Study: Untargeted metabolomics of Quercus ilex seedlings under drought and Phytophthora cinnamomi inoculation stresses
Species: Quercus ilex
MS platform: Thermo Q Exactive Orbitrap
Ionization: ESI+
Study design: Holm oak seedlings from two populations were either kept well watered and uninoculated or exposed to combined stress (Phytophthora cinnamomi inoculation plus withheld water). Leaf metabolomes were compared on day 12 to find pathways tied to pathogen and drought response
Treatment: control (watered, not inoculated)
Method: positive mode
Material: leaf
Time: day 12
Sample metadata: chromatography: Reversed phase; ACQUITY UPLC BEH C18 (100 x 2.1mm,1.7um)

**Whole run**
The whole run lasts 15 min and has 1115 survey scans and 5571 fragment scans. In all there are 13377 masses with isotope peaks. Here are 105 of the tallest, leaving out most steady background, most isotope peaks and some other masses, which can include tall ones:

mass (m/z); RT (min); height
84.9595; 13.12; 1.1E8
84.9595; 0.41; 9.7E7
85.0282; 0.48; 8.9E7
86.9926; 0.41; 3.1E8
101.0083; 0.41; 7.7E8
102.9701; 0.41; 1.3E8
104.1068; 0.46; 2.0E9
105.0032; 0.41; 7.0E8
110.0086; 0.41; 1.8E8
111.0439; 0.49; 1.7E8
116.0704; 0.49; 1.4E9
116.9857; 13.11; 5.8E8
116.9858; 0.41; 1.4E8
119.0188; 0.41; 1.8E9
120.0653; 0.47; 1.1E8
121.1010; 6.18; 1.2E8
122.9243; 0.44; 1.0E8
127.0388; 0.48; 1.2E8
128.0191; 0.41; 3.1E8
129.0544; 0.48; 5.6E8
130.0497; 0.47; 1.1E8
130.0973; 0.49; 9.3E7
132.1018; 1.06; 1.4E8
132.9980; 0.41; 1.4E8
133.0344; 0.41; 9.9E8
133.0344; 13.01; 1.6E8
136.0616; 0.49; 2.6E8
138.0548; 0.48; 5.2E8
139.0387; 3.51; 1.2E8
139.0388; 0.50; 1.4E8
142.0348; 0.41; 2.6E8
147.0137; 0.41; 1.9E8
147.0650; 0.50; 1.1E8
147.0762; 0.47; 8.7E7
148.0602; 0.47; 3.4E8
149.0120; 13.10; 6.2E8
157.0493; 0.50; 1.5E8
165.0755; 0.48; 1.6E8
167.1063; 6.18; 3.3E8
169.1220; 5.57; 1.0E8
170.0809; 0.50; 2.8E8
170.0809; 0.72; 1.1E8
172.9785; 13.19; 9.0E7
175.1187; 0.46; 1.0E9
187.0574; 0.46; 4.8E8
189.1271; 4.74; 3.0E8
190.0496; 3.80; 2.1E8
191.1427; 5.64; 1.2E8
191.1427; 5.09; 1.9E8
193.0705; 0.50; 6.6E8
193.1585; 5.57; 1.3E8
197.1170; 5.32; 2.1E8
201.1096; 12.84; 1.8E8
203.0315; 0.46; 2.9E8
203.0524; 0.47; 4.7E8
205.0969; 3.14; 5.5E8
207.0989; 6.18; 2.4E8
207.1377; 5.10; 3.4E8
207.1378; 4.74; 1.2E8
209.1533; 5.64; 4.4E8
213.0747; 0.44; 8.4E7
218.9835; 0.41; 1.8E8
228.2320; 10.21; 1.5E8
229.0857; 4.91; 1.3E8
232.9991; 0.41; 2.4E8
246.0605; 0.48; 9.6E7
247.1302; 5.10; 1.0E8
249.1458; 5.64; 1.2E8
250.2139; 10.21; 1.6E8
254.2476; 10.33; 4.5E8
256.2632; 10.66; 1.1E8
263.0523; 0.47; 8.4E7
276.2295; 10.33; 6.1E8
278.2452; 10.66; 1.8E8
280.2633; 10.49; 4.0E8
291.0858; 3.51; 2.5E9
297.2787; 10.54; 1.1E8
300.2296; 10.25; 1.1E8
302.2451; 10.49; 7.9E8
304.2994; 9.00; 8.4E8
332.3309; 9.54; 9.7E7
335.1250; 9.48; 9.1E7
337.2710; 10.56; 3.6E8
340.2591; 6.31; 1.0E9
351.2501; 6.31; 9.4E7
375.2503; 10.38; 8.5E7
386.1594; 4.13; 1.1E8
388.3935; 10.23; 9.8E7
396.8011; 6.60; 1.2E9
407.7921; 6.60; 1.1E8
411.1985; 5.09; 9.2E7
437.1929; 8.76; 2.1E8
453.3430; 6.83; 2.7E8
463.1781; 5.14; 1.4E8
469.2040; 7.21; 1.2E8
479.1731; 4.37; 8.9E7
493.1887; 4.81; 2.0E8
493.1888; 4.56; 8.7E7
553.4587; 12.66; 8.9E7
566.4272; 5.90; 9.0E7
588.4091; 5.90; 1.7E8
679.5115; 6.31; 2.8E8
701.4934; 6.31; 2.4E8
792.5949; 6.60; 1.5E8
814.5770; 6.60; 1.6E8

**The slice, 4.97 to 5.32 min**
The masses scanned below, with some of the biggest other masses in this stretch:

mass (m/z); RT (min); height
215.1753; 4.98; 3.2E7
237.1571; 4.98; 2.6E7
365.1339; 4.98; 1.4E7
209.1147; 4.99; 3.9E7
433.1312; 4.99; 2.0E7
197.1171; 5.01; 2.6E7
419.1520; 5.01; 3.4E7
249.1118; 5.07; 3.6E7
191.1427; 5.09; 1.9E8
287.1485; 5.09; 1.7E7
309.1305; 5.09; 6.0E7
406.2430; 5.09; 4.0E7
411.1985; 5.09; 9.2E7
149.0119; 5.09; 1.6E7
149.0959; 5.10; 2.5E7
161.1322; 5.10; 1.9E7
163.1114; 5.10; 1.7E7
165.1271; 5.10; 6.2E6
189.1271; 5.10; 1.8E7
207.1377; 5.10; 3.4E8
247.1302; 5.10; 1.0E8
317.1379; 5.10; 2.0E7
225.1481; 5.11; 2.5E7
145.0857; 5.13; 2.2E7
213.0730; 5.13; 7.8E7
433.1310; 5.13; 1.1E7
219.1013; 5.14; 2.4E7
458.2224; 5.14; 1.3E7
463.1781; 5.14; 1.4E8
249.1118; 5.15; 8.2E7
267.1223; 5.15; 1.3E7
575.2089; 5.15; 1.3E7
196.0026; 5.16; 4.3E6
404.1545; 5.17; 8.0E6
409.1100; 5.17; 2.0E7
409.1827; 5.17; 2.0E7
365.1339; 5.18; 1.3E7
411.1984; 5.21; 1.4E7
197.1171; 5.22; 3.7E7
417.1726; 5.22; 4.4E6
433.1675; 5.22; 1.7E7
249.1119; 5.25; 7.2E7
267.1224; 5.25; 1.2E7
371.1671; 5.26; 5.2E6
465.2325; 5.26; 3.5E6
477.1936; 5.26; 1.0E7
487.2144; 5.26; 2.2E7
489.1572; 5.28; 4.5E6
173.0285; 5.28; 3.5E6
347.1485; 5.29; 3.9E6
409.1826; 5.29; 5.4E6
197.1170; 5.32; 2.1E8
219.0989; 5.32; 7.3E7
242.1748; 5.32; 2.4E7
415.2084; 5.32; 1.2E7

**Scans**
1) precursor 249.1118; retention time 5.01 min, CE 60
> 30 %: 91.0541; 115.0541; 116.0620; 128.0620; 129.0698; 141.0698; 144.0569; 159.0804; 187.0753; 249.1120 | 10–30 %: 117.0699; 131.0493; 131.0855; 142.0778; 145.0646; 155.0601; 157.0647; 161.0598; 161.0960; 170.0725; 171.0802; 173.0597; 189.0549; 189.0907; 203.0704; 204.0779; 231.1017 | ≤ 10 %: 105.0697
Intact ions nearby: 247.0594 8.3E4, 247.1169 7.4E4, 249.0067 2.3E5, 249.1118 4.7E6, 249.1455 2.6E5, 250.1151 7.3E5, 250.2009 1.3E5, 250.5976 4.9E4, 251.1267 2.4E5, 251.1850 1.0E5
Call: The ion is C14H17O4+. Confidence 1.00.
Annotated peaks:
  91.0541 = C7H7+
  105.0697 = C8H9+
  115.0541 = C9H7+
  116.0620 = C9H8+•
  117.0699 = C9H9+
  128.0620 = C10H8+•
  129.0698 = C10H9+
  131.0493 = C9H7O+
  131.0855 = C10H11+
  141.0698 = C11H9+
  142.0778 = C11H10+•
  144.0569 = C10H8O+•
  145.0646 = C10H9O+
  157.0647 = C11H9O+ loss of C3H8O3
  159.0804 = C11H11O+ loss of C3H6O3
  161.0598 = C10H9O2+ loss of C4H8O2
  161.0960 = C11H13O+ loss of C3H4O3
  170.0725 = C12H10O+•
  171.0802 = C12H11O+ loss of C2H6O3
  173.0597 = C11H9O2+ loss of C3H8O2
  187.0753 = C12H11O2+ loss of C2H6O2
  189.0549 = C11H9O3+ loss of C3H8O
  189.0907 = C12H13O2+ loss of C2H4O2
  203.0704 = C12H11O3+ loss of C2H6O
  204.0779 = C12H12O3+•
  231.1017 = C14H15O3+ loss of H2O
  249.1120 = precursor

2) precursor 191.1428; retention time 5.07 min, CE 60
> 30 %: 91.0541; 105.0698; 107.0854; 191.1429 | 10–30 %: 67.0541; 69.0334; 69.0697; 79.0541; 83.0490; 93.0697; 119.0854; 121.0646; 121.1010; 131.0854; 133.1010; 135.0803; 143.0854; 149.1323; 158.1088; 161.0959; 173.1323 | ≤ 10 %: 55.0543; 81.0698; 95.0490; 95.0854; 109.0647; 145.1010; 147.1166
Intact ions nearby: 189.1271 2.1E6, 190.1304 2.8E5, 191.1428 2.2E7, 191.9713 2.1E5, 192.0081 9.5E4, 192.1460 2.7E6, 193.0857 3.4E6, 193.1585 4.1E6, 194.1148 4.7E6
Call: The ion is C13H19O+. Confidence 1.00.
Annotated peaks:
  55.0543 = C4H7+
  67.0541 = C5H7+
  69.0334 = C4H5O+
  69.0697 = C5H9+
  79.0541 = C6H7+
  81.0698 = C6H9+
  83.0490 = C5H7O+
  91.0541 = C7H7+
  93.0697 = C7H9+ loss of C6H10O
  95.0490 = C6H7O+ loss of C7H12
  95.0854 = C7H11+ loss of C6H8O
  105.0698 = C8H9+ loss of C5H10O
  107.0854 = C8H11+ loss of C5H8O
  109.0647 = C7H9O+ loss of C6H10
  119.0854 = C9H11+ loss of C4H8O
  121.0646 = C8H9O+ loss of C5H10
  121.1010 = C9H13+ loss of C4H6O
  131.0854 = C10H11+ loss of C3H8O
  133.1010 = C10H13+ loss of C3H6O
  135.0803 = C9H11O+ loss of C4H8
  143.0854 = C11H11+
  145.1010 = C11H13+ loss of C2H6O
  147.1166 = C11H15+ loss of C2H4O
  149.1323 = C11H17+ loss of C2H2O
  158.1088 = C12H14+•
  161.0959 = C11H13O+ loss of C2H6
  173.1323 = C13H17+ loss of H2O
  191.1429 = precursor

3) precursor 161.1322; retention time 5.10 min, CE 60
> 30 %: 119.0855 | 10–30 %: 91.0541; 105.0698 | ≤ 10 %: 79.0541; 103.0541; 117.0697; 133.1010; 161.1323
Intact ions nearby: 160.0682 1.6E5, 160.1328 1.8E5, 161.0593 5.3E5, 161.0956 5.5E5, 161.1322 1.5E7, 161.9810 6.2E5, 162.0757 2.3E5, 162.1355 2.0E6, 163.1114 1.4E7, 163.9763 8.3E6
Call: The ion is C12H17+. Confidence 1.00.
Annotated peaks:
  79.0541 = C6H7+ loss of C6H10
  91.0541 = C7H7+ loss of C5H10
  103.0541 = C8H7+ loss of C4H10
  105.0698 = C8H9+ loss of C4H8
  117.0697 = C9H9+ loss of C3H8
  119.0855 = C9H11+ loss of C3H6
  133.1010 = C10H13+ loss of C2H4
  161.1323 = precursor

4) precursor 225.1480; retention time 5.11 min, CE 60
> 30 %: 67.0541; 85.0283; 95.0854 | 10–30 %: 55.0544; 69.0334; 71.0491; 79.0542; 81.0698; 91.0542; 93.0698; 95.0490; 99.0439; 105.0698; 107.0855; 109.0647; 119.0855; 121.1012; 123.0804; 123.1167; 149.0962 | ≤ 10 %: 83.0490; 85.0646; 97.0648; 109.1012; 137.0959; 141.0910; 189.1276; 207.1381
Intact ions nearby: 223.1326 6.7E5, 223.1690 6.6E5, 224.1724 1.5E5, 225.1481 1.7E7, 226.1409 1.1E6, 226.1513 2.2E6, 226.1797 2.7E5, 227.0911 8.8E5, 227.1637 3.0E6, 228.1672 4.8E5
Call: C13H21O3+; most likely C13H20O3 as [M+H]+. No structure assigned. Confidence 0.87.
Annotated peaks:
  55.0544 = C4H7+
  67.0541 = C5H7+
  69.0334 = C4H5O+
  71.0491 = C4H7O+
  79.0542 = C6H7+
  81.0698 = C6H9+
  83.0490 = C5H7O+
  85.0283 = C4H5O2+
  85.0646 = C5H9O+
  91.0542 = C7H7+
  93.0698 = C7H9+
  95.0490 = C6H7O+
  95.0854 = C7H11+
  97.0648 = C6H9O+
  99.0439 = C5H7O2+
  105.0698 = C8H9+
  107.0855 = C8H11+
  109.0647 = C7H9O+
  109.1012 = C8H13+
  119.0855 = C9H11+
  121.1012 = C9H13+
  123.0804 = C8H11O+
  123.1167 = C9H15+
  137.0959 = C9H13O+ loss of C4H8O2
  141.0910 = C8H13O2+ loss of C5H8O
  149.0962 = C10H13O+ loss of C3H8O2
  189.1276 = C13H17O+ loss of 2 H2O
  207.1381 = C13H19O2+ loss of H2O

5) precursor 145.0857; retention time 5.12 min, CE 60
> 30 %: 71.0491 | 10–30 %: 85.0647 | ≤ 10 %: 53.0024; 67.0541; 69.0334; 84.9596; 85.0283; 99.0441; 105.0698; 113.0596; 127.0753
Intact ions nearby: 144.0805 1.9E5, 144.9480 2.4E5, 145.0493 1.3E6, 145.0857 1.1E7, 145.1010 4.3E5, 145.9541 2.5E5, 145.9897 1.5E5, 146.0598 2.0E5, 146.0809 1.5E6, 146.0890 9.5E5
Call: The ion is C7H13O3+. Confidence 1.00.
Annotated peaks:
  53.0024 = C3HO+
  67.0541 = C5H7+ loss of C2H6O3
  69.0334 = C4H5O+ loss of C3H8O2
  71.0491 = C4H7O+ loss of C3H6O2
  85.0283 = C4H5O2+ loss of C3H8O
  85.0647 = C5H9O+ loss of C2H4O2
  99.0441 = C5H7O2+ loss of C2H6O
  113.0596 = C6H9O2+ loss of CH4O
  127.0753 = C7H11O2+ loss of H2O

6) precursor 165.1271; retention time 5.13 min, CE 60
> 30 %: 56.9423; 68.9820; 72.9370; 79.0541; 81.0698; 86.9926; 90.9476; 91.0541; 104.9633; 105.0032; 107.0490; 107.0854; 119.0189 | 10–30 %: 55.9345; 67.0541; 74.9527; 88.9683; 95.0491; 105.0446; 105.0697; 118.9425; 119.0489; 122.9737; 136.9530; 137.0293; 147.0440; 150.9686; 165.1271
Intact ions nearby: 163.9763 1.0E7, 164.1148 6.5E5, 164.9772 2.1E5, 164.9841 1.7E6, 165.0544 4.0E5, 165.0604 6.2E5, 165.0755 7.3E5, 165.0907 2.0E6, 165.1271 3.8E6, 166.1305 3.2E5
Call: The ion is C11H17O+. A better scan would help confirm this. Much of the strong signal is not assigned to this ion. The spectrum may be mixed.

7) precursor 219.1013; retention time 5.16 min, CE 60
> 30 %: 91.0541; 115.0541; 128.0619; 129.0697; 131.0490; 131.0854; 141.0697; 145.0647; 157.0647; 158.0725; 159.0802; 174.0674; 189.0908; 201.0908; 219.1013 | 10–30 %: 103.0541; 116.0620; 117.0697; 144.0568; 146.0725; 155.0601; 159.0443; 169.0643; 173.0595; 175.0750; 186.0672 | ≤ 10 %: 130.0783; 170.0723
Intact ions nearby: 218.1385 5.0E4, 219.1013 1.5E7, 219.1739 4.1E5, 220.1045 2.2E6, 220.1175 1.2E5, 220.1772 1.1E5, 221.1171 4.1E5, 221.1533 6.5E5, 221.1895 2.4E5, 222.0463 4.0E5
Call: The ion is C13H15O3+. Confidence 1.00.
Annotated peaks:
  91.0541 = C7H7+
  103.0541 = C8H7+
  115.0541 = C9H7+
  116.0620 = C9H8+•
  117.0697 = C9H9+
  128.0619 = C10H8+•
  129.0697 = C10H9+ loss of C3H6O3
  131.0490 = C9H7O+ loss of C4H8O2
  131.0854 = C10H11+ loss of C3H4O3
  141.0697 = C11H9+ loss of C2H6O3
  144.0568 = C10H8O+•
  145.0647 = C10H9O+ loss of C3H6O2
  146.0725 = C10H10O+•
  157.0647 = C11H9O+ loss of C2H6O2
  158.0725 = C11H10O+•
  159.0443 = C10H7O2+ loss of C3H8O
  159.0802 = C11H11O+ loss of C2H4O2
  169.0643 = C12H9O+
  173.0595 = C11H9O2+ loss of C2H6O
  174.0674 = C11H10O2+•
  175.0750 = C11H11O2+ loss of C2H4O
  186.0672 = C12H10O2+•
  189.0908 = C12H13O2+ loss of CH2O
  201.0908 = C13H13O2+ loss of H2O
  219.1013 = precursor

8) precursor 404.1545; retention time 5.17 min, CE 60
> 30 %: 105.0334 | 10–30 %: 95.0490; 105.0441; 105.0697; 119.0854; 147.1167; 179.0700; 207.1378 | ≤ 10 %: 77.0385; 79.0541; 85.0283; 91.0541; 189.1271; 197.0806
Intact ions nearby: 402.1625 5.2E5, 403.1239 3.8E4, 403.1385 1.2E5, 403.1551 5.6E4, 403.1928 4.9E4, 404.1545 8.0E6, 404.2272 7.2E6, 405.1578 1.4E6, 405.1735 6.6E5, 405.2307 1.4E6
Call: C17H26NO10+; most likely C17H22O10 as [M+NH4]+. No structure assigned. Confidence 0.98.
Annotated peaks:
  77.0385 = C6H5+
  79.0541 = C6H7+
  85.0283 = C4H5O2+
  91.0541 = C7H7+
  95.0490 = C6H7O+
  105.0334 = C7H5O+
  105.0697 = C8H9+
  119.0854 = C9H11+
  147.1167 = C11H15+
  179.0700 = C10H11O3+
  189.1271 = C13H17O+
  197.0806 = C10H13O4+
  207.1378 = C13H19O2+

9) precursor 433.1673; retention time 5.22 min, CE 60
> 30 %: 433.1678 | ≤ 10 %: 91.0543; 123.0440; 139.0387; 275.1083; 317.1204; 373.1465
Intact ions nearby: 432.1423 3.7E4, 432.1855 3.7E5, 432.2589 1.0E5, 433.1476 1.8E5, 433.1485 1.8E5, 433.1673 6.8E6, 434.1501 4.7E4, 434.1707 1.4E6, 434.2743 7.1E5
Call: Neutral losses: C2H4O2 to 373.1465. Low-mass fragments fit 139.0387 C7H7O3+, 123.0440 C7H7O2+, 91.0543 C7H7+.

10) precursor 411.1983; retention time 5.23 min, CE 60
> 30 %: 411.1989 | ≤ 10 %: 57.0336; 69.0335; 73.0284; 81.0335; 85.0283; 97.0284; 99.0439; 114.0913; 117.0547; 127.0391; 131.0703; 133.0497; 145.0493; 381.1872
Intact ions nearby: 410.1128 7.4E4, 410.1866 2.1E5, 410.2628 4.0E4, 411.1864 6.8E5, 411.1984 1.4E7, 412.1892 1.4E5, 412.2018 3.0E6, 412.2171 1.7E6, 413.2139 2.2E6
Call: Best ion formula, uncertain: C19H32NaO8+. A better scan would help confirm this. Confidence 0.69.
Candidates for C19H32O8 [M+Na]+, with the chance of each:
  0.08 Dihydroroseoside, CC(C=CC1(O)C(C)CC(=O)CC1(C)C)OC1OC(CO)C(O)C(O)C1O
  0.04 CC(C=CC12OC(CC1(C)C)CC2(C)O)OC1OC(CO)C(O)C(O)C1O
  0.03 5a,6a-Epoxy-7E-megastigmene-3a,9e-diol 3-glucoside, CC(O)C=CC12OC1(C)CC(OC1OC(CO)C(O)C(O)C1O)CC2(C)C
  0.85 not listed
Annotated peaks:
  57.0336 = C3H5O+
  69.0335 = C4H5O+
  73.0284 = C3H5O2+
  81.0335 = C5H5O+
  85.0283 = C4H5O2+
  97.0284 = C5H5O2+
  99.0439 = C5H7O2+
  117.0547 = C5H9O3+
  127.0391 = C6H7O3+
  131.0703 = C6H11O3+
  133.0497 = C5H9O4+
  145.0493 = C6H9O4+
  381.1872 = C18H30NaO7+ loss of CH2O
  411.1989 = precursor

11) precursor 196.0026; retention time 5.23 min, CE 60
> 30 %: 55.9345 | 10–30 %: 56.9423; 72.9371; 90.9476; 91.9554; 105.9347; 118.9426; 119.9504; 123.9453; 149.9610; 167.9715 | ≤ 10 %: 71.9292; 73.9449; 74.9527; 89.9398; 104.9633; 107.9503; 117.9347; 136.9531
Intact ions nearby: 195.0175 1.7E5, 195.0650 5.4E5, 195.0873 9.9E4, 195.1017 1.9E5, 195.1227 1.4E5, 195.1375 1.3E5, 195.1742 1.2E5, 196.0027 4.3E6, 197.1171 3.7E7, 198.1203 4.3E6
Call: Reads as inorganic or metal-containing ion. Confidence 0.80.

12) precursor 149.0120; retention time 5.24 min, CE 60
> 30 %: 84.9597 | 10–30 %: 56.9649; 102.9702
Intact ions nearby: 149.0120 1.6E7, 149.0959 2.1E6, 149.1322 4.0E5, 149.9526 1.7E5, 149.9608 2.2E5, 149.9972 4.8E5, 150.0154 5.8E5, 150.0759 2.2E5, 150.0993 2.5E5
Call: Probably not a sample metabolite as such: calcium adduct ion, CaC3H9O4+. Confidence 0.96.

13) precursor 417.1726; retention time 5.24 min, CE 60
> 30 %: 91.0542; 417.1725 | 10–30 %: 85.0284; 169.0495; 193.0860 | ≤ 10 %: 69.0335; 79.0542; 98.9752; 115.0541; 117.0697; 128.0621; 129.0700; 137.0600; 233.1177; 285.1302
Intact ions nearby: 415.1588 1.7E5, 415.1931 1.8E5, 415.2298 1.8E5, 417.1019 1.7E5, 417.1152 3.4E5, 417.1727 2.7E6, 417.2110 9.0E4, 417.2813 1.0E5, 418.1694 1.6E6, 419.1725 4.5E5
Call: Low-mass fragments fit 169.0495 C8H9O4+, 137.0600 C8H9O2+, 129.0700 C10H9+, 115.0541 C9H7+, 91.0542 C7H7+, 85.0284 C4H5O2+. Candidate ion formulas, none certain: C23H29O5S+, score 0.39; C17H30NaO10+, score 0.33.

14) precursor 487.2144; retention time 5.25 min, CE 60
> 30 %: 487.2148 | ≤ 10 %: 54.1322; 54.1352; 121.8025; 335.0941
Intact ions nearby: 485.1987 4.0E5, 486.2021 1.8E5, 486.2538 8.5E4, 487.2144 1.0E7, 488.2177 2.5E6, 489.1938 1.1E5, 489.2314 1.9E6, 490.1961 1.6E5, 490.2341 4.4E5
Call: The ion is C21H36NaO11+. A better scan would help confirm this.

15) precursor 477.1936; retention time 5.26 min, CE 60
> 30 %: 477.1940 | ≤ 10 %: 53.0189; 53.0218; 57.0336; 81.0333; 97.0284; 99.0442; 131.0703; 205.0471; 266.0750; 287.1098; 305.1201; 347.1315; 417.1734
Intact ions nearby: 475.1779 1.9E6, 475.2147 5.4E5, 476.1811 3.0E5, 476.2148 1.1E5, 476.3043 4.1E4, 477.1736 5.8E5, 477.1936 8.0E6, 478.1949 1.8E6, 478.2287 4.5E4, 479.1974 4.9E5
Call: Neutral losses: C2H4O2 to 417.1734. Candidate ion formulas, none certain: C19H34NaO12+, score 0.54; C25H33O7S+, score 0.32. If right, neutral C19H34O12, [M+Na]+. Assuming C19H34NaO12+: peaks explained: 417.1734 C17H30NaO10+, 347.1315 C13H24NaO9+, 305.1201 C11H22NaO8+, 287.1098 C11H20NaO7+, 131.0703 C6H11O3+, 99.0442 C5H7O2+, 97.0284 C5H5O2+, 81.0333 C5H5O+, 57.0336 C3H5O+.

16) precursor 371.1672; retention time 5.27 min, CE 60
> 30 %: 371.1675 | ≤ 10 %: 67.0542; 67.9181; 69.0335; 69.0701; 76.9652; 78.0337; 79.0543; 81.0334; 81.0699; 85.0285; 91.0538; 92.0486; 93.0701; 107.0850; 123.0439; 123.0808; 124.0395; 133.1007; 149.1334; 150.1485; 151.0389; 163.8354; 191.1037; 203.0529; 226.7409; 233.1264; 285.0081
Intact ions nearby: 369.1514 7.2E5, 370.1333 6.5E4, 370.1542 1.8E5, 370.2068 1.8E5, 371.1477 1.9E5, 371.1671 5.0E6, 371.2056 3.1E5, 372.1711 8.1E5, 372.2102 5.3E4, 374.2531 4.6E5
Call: Best ion formula, uncertain: C16H28NaO8+. Confidence 0.55.
Annotated peaks:
  67.0542 = C5H7+
  69.0335 = C4H5O+
  69.0701 = C5H9+
  79.0543 = C6H7+
  81.0334 = C5H5O+
  81.0699 = C6H9+
  85.0285 = C4H5O2+
  91.0538 = C7H7+
  93.0701 = C7H9+
  107.0850 = C8H11+
  123.0439 = C7H7O2+
  123.0808 = C8H11O+
  133.1007 = C10H13+
  151.0389 = C8H7O3+
  191.1037 = C10H16NaO2+
  203.0529 = C6H12NaO6+
  371.1675 = precursor

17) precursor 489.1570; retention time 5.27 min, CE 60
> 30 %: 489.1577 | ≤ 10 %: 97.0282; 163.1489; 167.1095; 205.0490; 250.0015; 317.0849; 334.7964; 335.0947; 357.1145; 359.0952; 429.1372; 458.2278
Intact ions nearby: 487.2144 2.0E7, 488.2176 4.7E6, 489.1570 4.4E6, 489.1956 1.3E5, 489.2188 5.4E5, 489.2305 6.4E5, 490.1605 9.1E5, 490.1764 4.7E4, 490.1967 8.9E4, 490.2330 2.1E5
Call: Best ion formula, uncertain: C19H30NaO13+. Confidence 0.75.
Annotated peaks:
  97.0282 = C5H5O2+
  163.1489 = C12H19+
  205.0490 = C11H9O4+
  317.0849 = C11H18NaO9+
  335.0947 = C11H20NaO10+
  357.1145 = C14H22NaO9+
  359.0952 = C13H20NaO10+
  429.1372 = C17H26NaO11+ loss of C2H4O2
  489.1577 = precursor

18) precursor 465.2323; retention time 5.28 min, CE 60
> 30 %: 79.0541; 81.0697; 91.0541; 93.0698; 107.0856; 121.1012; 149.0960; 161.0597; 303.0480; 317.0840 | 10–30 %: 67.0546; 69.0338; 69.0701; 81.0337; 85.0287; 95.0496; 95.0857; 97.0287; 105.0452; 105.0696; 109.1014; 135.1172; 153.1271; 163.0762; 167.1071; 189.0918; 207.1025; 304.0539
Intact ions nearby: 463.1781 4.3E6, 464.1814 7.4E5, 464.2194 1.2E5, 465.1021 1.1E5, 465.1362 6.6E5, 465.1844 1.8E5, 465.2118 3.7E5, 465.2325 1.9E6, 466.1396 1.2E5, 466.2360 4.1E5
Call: Best ion formula, uncertain: C21H37O11+. Confidence 0.74.
Annotated peaks:
  67.0546 = C5H7+
  69.0338 = C4H5O+
  69.0701 = C5H9+
  79.0541 = C6H7+
  81.0337 = C5H5O+
  81.0697 = C6H9+
  85.0287 = C4H5O2+
  91.0541 = C7H7+
  93.0698 = C7H9+
  95.0496 = C6H7O+
  95.0857 = C7H11+
  97.0287 = C5H5O2+
  105.0696 = C8H9+
  107.0856 = C8H11+
  109.1014 = C8H13+
  121.1012 = C9H13+
  135.1172 = C10H15+
  149.0960 = C10H13O+
  153.1271 = C10H17O+
  161.0597 = C10H9O2+
  163.0762 = C10H11O2+
  167.1071 = C10H15O2+
  189.0918 = C12H13O2+

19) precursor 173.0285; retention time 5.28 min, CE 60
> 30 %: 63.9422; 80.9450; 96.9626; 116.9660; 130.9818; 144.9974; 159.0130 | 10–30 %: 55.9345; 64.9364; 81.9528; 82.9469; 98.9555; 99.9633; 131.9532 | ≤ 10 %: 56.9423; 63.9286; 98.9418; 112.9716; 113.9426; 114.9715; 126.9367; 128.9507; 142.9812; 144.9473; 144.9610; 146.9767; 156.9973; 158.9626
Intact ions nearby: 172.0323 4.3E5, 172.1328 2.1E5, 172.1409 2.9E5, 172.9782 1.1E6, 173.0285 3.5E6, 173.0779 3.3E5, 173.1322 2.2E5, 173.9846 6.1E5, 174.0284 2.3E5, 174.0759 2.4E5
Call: Reads as inorganic or metal-containing ion. Confidence 0.80.

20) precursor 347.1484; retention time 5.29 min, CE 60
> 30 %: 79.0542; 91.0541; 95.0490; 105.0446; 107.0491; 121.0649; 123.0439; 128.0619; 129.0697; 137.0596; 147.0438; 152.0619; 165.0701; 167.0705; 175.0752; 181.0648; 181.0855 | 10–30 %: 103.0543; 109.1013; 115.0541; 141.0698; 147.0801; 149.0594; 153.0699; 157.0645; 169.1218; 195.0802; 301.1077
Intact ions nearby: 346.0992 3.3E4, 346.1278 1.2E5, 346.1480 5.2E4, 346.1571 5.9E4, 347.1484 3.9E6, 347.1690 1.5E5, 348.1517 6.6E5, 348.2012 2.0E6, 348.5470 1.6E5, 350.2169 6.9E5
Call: C19H23O6+; most likely C19H22O6 as [M+H]+. No structure assigned. Confidence 0.95.
Candidates for C19H22O6 [M+H]+, with the chance of each:
  0.14 Cedrusin, COc1cc(C2Oc3c(O)cc(CCCO)cc3C2CO)ccc1O
  0.10 COc1cc(C2Oc3cc(CCCO)ccc3OC2CO)ccc1O
  0.76 not listed
Annotated peaks:
  79.0542 = C6H7+
  91.0541 = C7H7+
  95.0490 = C6H7O+
  103.0543 = C8H7+
  107.0491 = C7H7O+
  109.1013 = C8H13+
  115.0541 = C9H7+
  121.0649 = C8H9O+
  123.0439 = C7H7O2+
  128.0619 = C10H8+•
  129.0697 = C10H9+
  137.0596 = C8H9O2+
  141.0698 = C11H9+
  147.0438 = C9H7O2+
  147.0801 = C10H11O+
  149.0594 = C9H9O2+
  152.0619 = C12H8+•
  153.0699 = C12H9+
  157.0645 = C11H9O+
  165.0701 = C13H9+
  167.0705 = C9H11O3+
  169.1218 = C10H17O2+
  175.0752 = C11H11O2+
  181.0648 = C13H9O+
  181.0855 = C10H13O3+
  195.0802 = C14H11O+
  301.1077 = C17H17O5+ loss of C2H6O

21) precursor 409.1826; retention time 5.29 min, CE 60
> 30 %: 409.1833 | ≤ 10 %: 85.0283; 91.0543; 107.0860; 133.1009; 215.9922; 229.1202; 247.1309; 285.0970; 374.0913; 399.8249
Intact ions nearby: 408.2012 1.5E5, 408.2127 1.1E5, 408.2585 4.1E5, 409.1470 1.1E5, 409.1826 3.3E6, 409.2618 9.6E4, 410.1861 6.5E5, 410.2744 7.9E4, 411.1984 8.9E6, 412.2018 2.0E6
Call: Best ion formula, uncertain: C19H30NaO8+. Confidence 0.65.
Annotated peaks:
  85.0283 = C4H5O2+
  91.0543 = C7H7+
  107.0860 = C8H11+
  133.1009 = C10H13+
  229.1202 = C13H18NaO2+
  247.1309 = C13H20NaO3+
  285.0970 = C13H17O7+
  409.1833 = precursor

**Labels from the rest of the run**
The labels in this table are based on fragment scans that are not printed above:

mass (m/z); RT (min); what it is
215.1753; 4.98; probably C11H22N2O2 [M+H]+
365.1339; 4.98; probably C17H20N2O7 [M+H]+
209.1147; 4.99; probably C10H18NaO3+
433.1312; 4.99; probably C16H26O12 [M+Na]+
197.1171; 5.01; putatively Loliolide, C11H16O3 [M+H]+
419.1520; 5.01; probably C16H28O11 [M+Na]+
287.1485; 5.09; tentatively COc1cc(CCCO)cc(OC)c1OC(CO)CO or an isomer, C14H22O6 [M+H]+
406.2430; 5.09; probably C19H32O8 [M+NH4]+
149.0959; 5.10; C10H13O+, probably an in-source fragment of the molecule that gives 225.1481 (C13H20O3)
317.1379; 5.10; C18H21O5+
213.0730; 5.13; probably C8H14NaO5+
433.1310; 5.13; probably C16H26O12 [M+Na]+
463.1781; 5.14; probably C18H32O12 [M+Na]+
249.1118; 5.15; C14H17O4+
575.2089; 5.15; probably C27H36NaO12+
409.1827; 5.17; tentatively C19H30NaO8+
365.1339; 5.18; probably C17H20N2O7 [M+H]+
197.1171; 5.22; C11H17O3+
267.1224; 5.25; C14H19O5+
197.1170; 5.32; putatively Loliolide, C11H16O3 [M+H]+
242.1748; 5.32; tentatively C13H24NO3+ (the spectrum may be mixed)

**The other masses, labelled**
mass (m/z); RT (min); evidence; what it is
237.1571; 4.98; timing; probably [M+Na]+ of the molecule that gives 215.1753 (C11H22N2O2)
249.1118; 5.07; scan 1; C14H17O4+
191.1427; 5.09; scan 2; C13H19O+
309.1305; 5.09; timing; probably [M+Na]+ of the molecule that gives 287.1485 (tentatively COc1cc(CCCO)cc(OC)c1OC(CO)CO or an isomer)
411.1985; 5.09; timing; probably [M+Na]+ of the molecule that gives 406.2430 (C19H32O8)
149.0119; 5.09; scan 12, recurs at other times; probably a calcium adduct ion (perhaps background, or a peak's tail)
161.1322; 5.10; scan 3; C12H17+
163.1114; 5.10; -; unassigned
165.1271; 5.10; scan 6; probably C11H17O+ (the spectrum may be mixed)
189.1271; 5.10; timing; probably [M+H-2H2O]+ of the molecule that gives 225.1481 (C13H20O3)
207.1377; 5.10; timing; probably [M+H-H2O]+ of the molecule that gives 225.1481 (C13H20O3)
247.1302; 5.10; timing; probably [M+Na]+ of the molecule that gives 225.1481 (C13H20O3)
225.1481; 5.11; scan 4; probably C13H20O3 [M+H]+
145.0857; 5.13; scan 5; C7H13O3+
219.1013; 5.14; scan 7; C13H15O3+
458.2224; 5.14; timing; probably [M+NH4]+ of the molecule that gives 463.1781 (C18H32O12)
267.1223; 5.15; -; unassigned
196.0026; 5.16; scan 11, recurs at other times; probably an inorganic or metal-containing ion (perhaps background, or a peak's tail)
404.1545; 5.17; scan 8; probably C17H22O10 [M+NH4]+
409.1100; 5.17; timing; probably [M+Na]+ of the molecule that gives 404.1545 (C17H22O10)
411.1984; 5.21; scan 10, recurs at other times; tentatively C19H32NaO8+ (perhaps background, or a peak's tail)
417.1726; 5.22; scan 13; unassigned
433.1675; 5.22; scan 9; unassigned
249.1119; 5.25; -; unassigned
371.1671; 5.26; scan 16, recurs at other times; tentatively C16H28NaO8+ (perhaps background, or a peak's tail)
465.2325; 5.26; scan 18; tentatively C21H37O11+
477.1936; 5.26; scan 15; unassigned
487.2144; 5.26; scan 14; probably C21H36NaO11+
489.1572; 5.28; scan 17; tentatively C19H30NaO13+
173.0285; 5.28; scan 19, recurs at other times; probably an inorganic or metal-containing ion (perhaps background, or a peak's tail)
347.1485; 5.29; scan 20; probably C19H22O6 [M+H]+
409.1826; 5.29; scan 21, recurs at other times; tentatively C19H30NaO8+ (perhaps background, or a peak's tail)
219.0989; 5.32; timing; probably [M+Na]+ of the molecule that gives 197.1170 (putatively Loliolide)
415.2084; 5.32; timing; probably [2M+Na]+ of the molecule that gives 197.1170 (putatively Loliolide)

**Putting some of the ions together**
- At 4.98 min, 2 masses probably come from one molecule, C11H22N2O2: 215.1753 [M+H]+ and 237.1571 [M+Na]+.
- At 5.09 min, 2 masses probably come from one molecule, tentatively COc1cc(CCCO)cc(OC)c1OC(CO)CO or an isomer (C14H22O6): 287.1485 [M+H]+ and 309.1305 [M+Na]+.
- At 5.09 min, 2 masses probably come from one molecule, C19H32O8: 406.2430 [M+NH4]+ and 411.1985 [M+Na]+.
- At 5.11 min, 5 masses probably come from one molecule, C13H20O3: 225.1481 [M+H]+, 247.1302 [M+Na]+, 207.1377 [M+H-H2O]+, 189.1271 [M+H-2H2O]+ and 149.0959 fragment.
- At 5.14 min, 2 masses probably come from one molecule, C18H32O12: 463.1781 [M+Na]+ and 458.2224 [M+NH4]+.
- At 5.17 min, 2 masses probably come from one molecule, C17H22O10: 404.1545 [M+NH4]+ and 409.1100 [M+Na]+.
- At 5.32 min, 3 masses probably come from one molecule, putatively Loliolide (C11H16O3): 197.1170 [M+H]+, 219.0989 [M+Na]+ and 415.2084 [2M+Na]+.